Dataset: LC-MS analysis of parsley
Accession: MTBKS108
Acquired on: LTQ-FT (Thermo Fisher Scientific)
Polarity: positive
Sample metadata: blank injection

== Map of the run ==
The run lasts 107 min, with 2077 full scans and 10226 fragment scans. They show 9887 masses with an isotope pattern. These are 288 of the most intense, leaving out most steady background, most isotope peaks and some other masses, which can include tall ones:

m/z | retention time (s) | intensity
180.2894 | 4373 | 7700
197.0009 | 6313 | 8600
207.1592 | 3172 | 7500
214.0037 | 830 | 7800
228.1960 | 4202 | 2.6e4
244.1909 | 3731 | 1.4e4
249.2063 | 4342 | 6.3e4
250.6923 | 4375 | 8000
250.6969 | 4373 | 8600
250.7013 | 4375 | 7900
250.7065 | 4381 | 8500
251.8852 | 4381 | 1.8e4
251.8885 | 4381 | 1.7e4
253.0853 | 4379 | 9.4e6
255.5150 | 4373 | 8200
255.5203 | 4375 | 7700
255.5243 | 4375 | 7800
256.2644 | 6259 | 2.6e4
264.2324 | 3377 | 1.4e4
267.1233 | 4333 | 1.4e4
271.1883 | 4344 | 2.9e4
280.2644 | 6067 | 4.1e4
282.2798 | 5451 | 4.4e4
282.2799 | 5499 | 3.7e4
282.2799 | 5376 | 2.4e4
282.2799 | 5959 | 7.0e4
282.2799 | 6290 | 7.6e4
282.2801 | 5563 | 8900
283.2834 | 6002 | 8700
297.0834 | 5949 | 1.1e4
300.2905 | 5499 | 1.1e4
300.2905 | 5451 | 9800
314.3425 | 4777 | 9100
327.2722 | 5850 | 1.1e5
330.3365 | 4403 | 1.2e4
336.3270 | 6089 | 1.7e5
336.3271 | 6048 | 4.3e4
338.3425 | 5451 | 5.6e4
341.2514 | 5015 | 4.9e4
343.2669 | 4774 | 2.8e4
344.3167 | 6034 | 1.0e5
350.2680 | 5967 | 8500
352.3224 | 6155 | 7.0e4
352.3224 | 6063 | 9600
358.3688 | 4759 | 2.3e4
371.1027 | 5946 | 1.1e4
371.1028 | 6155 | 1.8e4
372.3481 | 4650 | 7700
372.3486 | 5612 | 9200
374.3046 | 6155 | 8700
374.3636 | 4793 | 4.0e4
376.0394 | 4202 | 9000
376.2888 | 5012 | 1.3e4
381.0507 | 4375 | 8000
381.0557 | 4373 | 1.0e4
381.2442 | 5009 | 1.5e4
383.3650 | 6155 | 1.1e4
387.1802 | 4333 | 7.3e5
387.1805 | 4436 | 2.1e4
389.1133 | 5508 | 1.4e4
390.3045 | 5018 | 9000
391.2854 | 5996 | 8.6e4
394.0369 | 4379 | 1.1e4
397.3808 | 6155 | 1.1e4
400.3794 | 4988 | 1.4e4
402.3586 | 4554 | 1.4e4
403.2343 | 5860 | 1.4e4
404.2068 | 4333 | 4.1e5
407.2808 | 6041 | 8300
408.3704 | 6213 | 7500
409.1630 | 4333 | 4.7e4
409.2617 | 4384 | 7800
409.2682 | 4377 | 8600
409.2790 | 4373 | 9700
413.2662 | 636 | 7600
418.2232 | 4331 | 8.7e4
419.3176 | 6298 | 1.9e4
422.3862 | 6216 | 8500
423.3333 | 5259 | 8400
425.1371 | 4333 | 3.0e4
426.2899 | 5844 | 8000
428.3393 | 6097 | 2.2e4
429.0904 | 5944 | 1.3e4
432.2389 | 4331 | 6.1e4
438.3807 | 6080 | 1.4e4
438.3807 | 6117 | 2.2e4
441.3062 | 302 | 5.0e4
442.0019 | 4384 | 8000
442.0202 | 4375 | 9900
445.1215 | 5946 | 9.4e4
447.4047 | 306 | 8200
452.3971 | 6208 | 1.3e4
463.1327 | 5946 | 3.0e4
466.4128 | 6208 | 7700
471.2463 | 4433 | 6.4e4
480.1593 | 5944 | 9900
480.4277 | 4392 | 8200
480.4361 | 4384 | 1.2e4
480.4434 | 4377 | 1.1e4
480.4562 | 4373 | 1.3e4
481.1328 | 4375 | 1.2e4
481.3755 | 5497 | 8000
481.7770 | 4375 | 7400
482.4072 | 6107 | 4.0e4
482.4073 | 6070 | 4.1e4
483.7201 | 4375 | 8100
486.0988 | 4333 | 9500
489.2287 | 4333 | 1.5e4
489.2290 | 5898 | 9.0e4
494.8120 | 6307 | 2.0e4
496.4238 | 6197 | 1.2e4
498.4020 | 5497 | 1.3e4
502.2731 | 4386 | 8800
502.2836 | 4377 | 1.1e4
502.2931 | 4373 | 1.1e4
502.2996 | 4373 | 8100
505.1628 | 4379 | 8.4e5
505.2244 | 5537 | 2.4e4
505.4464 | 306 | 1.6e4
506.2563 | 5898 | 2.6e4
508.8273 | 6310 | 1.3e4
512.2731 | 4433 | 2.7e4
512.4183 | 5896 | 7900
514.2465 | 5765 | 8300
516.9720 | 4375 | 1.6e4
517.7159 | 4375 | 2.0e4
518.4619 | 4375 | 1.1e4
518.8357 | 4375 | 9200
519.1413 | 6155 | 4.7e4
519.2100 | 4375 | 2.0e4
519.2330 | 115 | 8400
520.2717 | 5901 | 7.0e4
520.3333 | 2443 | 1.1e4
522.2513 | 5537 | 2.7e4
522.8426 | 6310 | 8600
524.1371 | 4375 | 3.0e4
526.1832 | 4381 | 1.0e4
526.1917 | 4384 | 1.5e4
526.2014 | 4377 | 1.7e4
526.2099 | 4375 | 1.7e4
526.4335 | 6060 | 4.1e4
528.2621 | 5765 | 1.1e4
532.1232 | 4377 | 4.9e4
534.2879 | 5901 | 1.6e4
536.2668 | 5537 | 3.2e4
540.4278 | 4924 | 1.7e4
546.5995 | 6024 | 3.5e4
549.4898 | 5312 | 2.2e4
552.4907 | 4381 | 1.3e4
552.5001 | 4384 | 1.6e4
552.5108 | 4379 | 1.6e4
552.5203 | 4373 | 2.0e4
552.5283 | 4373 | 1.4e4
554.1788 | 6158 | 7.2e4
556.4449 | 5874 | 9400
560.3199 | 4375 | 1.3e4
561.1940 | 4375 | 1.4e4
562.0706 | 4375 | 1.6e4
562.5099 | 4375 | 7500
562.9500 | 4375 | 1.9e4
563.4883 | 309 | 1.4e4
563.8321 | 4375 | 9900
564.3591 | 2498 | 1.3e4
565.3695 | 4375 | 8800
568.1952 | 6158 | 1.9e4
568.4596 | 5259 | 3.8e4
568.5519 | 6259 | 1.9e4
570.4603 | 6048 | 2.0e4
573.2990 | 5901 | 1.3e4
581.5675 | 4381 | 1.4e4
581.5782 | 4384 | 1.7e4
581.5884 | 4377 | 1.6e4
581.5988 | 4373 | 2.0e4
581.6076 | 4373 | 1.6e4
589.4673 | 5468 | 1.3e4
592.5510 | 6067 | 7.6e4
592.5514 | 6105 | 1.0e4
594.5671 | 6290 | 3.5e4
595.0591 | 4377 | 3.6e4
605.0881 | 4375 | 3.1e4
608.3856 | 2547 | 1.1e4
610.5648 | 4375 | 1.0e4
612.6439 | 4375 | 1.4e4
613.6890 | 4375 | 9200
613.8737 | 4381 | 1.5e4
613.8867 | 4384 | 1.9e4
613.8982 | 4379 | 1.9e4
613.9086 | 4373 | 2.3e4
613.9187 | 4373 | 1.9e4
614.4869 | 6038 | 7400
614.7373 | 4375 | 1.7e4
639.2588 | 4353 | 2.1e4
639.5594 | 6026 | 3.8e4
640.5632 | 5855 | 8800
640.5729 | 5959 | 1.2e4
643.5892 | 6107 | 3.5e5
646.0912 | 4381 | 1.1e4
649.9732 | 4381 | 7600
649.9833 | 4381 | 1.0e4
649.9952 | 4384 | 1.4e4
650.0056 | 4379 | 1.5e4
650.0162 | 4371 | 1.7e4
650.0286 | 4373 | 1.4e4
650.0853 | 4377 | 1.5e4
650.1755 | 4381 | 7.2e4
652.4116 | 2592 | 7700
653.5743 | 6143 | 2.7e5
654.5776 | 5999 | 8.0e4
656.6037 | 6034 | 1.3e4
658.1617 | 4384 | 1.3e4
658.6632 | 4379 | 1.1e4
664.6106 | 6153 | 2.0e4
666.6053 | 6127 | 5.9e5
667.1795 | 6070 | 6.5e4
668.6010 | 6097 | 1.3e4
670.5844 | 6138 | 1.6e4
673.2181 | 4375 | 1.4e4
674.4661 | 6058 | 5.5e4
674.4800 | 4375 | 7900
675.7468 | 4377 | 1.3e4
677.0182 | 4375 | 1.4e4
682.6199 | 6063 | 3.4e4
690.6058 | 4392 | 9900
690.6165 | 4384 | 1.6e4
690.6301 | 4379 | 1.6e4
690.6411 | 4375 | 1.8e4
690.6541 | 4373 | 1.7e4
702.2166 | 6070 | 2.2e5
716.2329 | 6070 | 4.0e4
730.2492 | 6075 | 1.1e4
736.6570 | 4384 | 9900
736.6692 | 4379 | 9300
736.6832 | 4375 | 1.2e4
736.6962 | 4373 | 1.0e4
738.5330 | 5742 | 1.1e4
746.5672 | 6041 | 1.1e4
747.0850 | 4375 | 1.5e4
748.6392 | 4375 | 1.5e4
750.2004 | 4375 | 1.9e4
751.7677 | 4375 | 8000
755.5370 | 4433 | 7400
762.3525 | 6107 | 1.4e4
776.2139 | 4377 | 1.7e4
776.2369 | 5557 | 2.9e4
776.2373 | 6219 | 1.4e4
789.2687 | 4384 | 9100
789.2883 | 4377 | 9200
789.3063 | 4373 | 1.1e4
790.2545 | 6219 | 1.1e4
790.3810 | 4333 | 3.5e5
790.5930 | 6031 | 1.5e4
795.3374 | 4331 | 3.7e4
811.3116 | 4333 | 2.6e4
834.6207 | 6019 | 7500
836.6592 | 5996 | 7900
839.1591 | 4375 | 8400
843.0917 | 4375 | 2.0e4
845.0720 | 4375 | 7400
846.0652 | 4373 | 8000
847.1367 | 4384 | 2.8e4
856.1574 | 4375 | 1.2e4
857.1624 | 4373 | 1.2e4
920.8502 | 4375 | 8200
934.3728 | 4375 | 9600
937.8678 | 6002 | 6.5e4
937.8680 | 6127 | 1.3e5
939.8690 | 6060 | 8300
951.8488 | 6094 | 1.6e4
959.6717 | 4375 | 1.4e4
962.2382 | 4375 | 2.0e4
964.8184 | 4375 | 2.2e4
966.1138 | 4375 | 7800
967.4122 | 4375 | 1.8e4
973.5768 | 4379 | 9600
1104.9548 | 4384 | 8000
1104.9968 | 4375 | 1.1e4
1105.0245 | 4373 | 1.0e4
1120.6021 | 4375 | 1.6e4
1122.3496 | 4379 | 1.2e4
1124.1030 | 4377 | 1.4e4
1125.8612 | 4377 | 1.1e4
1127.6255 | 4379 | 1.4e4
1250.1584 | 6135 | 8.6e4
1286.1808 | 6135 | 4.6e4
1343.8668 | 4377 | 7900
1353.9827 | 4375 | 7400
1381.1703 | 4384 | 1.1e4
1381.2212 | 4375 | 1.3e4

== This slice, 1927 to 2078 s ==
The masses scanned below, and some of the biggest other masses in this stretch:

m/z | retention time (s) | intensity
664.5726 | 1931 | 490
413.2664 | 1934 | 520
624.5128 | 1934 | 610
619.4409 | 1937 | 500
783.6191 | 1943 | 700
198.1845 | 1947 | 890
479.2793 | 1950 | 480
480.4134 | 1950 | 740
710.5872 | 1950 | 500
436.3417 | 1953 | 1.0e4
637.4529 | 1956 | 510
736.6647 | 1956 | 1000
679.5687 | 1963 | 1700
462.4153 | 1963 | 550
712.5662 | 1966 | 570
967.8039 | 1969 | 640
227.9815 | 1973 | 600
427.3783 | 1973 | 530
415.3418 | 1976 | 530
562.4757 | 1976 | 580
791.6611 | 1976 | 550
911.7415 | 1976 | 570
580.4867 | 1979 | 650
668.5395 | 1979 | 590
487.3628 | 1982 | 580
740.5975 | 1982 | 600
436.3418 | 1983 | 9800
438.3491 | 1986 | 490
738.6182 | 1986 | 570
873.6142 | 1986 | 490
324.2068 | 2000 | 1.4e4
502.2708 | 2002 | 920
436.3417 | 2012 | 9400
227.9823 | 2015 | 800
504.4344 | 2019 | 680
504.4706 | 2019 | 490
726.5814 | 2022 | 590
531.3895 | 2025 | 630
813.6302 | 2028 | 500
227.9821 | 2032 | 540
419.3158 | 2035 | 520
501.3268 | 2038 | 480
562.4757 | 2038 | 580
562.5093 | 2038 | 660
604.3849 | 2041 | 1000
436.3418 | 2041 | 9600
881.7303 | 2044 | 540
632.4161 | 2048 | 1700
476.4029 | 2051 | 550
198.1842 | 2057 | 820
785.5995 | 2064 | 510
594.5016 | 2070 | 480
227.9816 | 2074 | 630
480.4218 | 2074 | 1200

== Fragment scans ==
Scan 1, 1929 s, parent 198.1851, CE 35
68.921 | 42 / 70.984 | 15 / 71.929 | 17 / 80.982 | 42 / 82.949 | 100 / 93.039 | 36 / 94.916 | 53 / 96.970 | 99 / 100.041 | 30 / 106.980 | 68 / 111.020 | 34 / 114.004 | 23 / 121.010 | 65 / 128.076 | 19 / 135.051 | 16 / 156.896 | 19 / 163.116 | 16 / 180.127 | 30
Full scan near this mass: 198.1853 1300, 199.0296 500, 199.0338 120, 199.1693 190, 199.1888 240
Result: Tentative composition C12H24NO+. Some main peaks are unassigned, so the spectrum may be mixed.

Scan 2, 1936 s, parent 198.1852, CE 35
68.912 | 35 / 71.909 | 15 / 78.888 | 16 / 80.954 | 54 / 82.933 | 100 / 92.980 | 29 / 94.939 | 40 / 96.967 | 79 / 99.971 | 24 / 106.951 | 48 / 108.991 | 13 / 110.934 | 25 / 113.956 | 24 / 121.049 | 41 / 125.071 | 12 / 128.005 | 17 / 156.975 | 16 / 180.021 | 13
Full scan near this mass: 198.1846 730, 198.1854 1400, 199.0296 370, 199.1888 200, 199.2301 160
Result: Tentative composition C12H24NO+. Some main peaks are unassigned, so the spectrum may be mixed.

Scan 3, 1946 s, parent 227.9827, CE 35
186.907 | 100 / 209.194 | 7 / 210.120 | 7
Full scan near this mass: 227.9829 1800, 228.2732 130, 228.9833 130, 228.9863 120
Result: Reads as inorganic or metal-containing ion.

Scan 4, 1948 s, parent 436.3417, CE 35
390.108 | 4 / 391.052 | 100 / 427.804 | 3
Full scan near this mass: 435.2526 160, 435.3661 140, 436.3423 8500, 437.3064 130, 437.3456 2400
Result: Tentative composition C26H46NO4+. Some main peaks are unassigned, so the spectrum may be mixed.

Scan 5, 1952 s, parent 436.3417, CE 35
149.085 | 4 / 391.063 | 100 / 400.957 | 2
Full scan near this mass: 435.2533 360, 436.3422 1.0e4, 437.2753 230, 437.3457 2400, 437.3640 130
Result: Tentative composition C26H46NO4+. Some main peaks are unassigned, so the spectrum may be mixed.

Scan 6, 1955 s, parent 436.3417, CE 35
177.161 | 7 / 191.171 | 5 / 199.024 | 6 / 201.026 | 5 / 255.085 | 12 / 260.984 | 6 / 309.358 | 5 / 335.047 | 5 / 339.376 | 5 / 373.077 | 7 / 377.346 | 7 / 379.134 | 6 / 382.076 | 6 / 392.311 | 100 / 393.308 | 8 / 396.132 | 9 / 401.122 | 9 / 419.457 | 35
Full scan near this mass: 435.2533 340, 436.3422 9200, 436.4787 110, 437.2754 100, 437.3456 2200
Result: Tentative composition C26H46NO4+. Some main peaks are unassigned, so the spectrum may be mixed.

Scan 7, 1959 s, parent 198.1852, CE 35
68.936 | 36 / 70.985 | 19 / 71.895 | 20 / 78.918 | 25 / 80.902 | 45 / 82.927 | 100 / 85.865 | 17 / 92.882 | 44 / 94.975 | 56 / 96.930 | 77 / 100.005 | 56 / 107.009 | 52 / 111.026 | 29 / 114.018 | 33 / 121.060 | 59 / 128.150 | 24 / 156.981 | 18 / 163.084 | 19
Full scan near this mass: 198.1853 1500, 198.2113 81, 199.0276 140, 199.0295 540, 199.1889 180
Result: Tentative composition C12H24NO+. Some main peaks are unassigned, so the spectrum may be mixed.

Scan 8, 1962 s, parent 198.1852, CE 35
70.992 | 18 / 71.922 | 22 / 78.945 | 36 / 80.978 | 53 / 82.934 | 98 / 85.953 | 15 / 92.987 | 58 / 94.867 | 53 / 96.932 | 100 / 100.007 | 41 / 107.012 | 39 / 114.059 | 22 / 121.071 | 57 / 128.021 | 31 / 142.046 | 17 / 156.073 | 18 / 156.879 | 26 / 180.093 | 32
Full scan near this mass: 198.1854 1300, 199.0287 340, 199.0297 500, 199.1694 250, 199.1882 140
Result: Tentative composition C12H24NO+. Some main peaks are unassigned, so the spectrum may be mixed.

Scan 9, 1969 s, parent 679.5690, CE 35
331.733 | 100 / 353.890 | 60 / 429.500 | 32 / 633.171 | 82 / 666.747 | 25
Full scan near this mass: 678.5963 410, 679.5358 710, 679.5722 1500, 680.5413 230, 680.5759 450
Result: Reads as inorganic or metal-containing ion.

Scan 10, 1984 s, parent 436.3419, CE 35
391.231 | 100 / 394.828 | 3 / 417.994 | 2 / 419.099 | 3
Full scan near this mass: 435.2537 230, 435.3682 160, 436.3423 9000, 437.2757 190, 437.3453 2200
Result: Tentative composition C26H46NO4+. Some main peaks are unassigned, so the spectrum may be mixed.

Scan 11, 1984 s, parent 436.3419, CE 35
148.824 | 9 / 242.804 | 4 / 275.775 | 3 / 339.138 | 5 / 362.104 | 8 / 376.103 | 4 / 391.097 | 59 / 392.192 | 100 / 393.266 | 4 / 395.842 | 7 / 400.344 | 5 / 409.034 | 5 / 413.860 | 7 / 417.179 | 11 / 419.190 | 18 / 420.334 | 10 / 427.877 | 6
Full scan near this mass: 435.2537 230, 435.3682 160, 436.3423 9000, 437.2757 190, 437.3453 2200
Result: Tentative composition C26H46NO4+. Some main peaks are unassigned, so the spectrum may be mixed.

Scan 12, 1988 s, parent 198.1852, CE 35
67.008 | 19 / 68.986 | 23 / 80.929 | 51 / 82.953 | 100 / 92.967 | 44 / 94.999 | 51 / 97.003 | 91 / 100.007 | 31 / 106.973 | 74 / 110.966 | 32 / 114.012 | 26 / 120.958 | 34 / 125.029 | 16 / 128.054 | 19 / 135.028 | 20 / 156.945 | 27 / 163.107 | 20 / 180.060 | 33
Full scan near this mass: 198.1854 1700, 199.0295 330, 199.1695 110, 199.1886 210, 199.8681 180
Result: Tentative composition C12H24NO+. Some main peaks are unassigned, so the spectrum may be mixed.

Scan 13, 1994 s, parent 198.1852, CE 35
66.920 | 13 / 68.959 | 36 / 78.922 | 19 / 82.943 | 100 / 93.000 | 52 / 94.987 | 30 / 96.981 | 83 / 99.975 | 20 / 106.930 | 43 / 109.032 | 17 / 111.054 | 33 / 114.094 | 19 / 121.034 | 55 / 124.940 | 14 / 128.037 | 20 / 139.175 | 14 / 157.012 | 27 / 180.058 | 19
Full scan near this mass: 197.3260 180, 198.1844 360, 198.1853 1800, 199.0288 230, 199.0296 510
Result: Tentative composition C12H24NO+. Some main peaks are unassigned, so the spectrum may be mixed.

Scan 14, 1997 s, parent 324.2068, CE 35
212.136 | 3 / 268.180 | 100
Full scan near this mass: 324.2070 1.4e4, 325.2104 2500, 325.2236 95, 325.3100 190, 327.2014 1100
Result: Tentative composition C20H26N3O+.
Peak formulas, by exact mass:
- m/z 268.180 C17H22N3+ (loss of C3H4O)

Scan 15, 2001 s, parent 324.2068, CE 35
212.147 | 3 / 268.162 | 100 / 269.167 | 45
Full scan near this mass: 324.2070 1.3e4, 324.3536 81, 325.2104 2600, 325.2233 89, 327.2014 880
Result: Tentative composition C20H26N3O+. This scan alone may not settle the call. Some main peaks are unassigned, so the spectrum may be mixed.

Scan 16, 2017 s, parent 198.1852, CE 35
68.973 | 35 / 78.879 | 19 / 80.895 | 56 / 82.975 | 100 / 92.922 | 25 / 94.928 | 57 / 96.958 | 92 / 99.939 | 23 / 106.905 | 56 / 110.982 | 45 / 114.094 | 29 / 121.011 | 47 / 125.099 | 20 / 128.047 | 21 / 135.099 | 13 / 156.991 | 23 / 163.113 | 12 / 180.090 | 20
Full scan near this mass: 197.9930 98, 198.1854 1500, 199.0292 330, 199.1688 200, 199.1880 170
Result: Tentative composition C12H24NO+. Some main peaks are unassigned, so the spectrum may be mixed.

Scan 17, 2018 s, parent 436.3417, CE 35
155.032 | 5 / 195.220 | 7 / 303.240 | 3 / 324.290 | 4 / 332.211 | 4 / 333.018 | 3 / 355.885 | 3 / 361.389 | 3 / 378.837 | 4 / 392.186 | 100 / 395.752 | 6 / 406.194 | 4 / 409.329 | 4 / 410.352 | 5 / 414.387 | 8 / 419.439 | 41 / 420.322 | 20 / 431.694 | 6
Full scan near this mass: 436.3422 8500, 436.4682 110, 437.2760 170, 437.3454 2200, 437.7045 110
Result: Tentative composition C26H46NO4+. Some main peaks are unassigned, so the spectrum may be mixed.

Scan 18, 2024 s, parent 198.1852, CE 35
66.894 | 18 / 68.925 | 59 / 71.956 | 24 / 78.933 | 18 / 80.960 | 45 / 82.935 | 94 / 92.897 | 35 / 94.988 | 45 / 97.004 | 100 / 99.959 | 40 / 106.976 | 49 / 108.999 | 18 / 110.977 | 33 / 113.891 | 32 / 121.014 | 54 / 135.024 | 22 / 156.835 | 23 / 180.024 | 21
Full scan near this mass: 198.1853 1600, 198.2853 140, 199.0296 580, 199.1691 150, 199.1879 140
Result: Tentative composition C12H24NO+. Some main peaks are unassigned, so the spectrum may be mixed.

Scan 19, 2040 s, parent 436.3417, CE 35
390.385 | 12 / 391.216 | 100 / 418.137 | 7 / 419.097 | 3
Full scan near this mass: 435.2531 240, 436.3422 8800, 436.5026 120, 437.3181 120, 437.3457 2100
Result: Tentative composition C26H46NO4+. Some main peaks are unassigned, so the spectrum may be mixed.

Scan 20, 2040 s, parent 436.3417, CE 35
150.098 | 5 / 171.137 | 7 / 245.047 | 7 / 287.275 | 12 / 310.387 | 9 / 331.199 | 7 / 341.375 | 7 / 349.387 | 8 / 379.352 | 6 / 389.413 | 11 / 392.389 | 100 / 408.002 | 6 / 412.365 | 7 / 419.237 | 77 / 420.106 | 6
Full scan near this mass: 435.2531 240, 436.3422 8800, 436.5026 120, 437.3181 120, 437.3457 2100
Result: Tentative composition C26H46NO4+. Some main peaks are unassigned, so the spectrum may be mixed.

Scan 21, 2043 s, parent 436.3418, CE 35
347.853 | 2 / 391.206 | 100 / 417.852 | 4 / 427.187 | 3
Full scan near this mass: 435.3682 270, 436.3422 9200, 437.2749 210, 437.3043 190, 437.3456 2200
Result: Tentative composition C26H46NO4+. Some main peaks are unassigned, so the spectrum may be mixed.

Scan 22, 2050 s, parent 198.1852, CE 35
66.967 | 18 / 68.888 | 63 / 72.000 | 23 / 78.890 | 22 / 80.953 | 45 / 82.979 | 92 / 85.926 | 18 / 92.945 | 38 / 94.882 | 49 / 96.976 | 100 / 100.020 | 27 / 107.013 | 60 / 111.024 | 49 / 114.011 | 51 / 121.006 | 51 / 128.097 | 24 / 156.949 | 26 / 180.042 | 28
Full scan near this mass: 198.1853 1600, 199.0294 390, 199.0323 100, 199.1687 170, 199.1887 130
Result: Tentative composition C12H24NO+. Some main peaks are unassigned, so the spectrum may be mixed.

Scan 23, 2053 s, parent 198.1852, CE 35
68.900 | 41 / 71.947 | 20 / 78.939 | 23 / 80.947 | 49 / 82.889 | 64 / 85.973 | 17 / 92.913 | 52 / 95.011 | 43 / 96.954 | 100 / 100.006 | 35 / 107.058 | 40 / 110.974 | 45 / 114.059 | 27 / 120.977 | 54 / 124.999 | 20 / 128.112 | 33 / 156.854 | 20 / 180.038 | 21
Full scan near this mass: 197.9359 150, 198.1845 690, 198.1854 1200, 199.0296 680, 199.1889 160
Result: Tentative composition C12H24NO+. Some main peaks are unassigned, so the spectrum may be mixed.

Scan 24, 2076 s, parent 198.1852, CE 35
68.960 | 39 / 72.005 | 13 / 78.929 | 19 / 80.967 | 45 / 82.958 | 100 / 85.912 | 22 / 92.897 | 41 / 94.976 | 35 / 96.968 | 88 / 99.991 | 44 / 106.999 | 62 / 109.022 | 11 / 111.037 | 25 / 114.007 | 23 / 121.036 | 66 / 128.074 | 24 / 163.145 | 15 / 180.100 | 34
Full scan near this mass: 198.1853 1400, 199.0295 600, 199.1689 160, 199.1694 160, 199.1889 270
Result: Tentative composition C12H24NO+. Some main peaks are unassigned, so the spectrum may be mixed.

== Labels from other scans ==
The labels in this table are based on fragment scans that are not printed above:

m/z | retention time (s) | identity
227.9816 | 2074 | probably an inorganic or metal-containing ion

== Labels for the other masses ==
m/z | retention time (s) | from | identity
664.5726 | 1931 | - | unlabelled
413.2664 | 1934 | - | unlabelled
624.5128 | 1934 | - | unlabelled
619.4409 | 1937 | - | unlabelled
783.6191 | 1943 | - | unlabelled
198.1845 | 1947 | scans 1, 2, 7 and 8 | tentatively C12H24NO+ (the spectrum may be mixed)
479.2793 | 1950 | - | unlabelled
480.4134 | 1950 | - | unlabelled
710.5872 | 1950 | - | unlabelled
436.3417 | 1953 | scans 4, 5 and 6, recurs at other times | tentatively C26H46NO4+ (the spectrum may be mixed) (perhaps background, or a peak's tail)
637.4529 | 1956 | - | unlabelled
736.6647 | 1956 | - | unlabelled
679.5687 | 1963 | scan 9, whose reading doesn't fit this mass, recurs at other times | unlabelled (perhaps background, or a peak's tail)
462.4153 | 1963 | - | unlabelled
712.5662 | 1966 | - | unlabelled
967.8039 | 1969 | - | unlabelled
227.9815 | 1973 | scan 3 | probably an inorganic or metal-containing ion
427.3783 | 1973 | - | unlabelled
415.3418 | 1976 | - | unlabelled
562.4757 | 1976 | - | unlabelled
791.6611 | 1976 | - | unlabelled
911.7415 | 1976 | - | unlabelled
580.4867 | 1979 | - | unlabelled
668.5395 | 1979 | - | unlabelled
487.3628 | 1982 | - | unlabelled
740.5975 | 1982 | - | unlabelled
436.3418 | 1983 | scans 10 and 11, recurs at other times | tentatively C26H46NO4+ (the spectrum may be mixed) (perhaps background, or a peak's tail)
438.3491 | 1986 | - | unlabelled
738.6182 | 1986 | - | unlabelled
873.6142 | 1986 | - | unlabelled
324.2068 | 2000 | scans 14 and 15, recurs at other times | tentatively C20H26N3O+ (perhaps background, or a peak's tail)
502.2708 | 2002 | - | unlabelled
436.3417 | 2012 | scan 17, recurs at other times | tentatively C26H46NO4+ (the spectrum may be mixed) (perhaps background, or a peak's tail)
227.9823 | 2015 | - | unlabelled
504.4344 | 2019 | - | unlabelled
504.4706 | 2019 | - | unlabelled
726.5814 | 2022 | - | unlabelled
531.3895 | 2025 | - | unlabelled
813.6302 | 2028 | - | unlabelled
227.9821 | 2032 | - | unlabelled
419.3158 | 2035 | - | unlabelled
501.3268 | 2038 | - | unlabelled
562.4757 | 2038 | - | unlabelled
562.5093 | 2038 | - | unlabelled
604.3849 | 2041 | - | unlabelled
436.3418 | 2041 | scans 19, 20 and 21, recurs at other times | tentatively C26H46NO4+ (the spectrum may be mixed) (perhaps background, or a peak's tail)
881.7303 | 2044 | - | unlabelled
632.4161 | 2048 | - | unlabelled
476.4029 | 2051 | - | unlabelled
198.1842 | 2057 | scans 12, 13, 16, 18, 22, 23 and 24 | tentatively C12H24NO+ (the spectrum may be mixed)
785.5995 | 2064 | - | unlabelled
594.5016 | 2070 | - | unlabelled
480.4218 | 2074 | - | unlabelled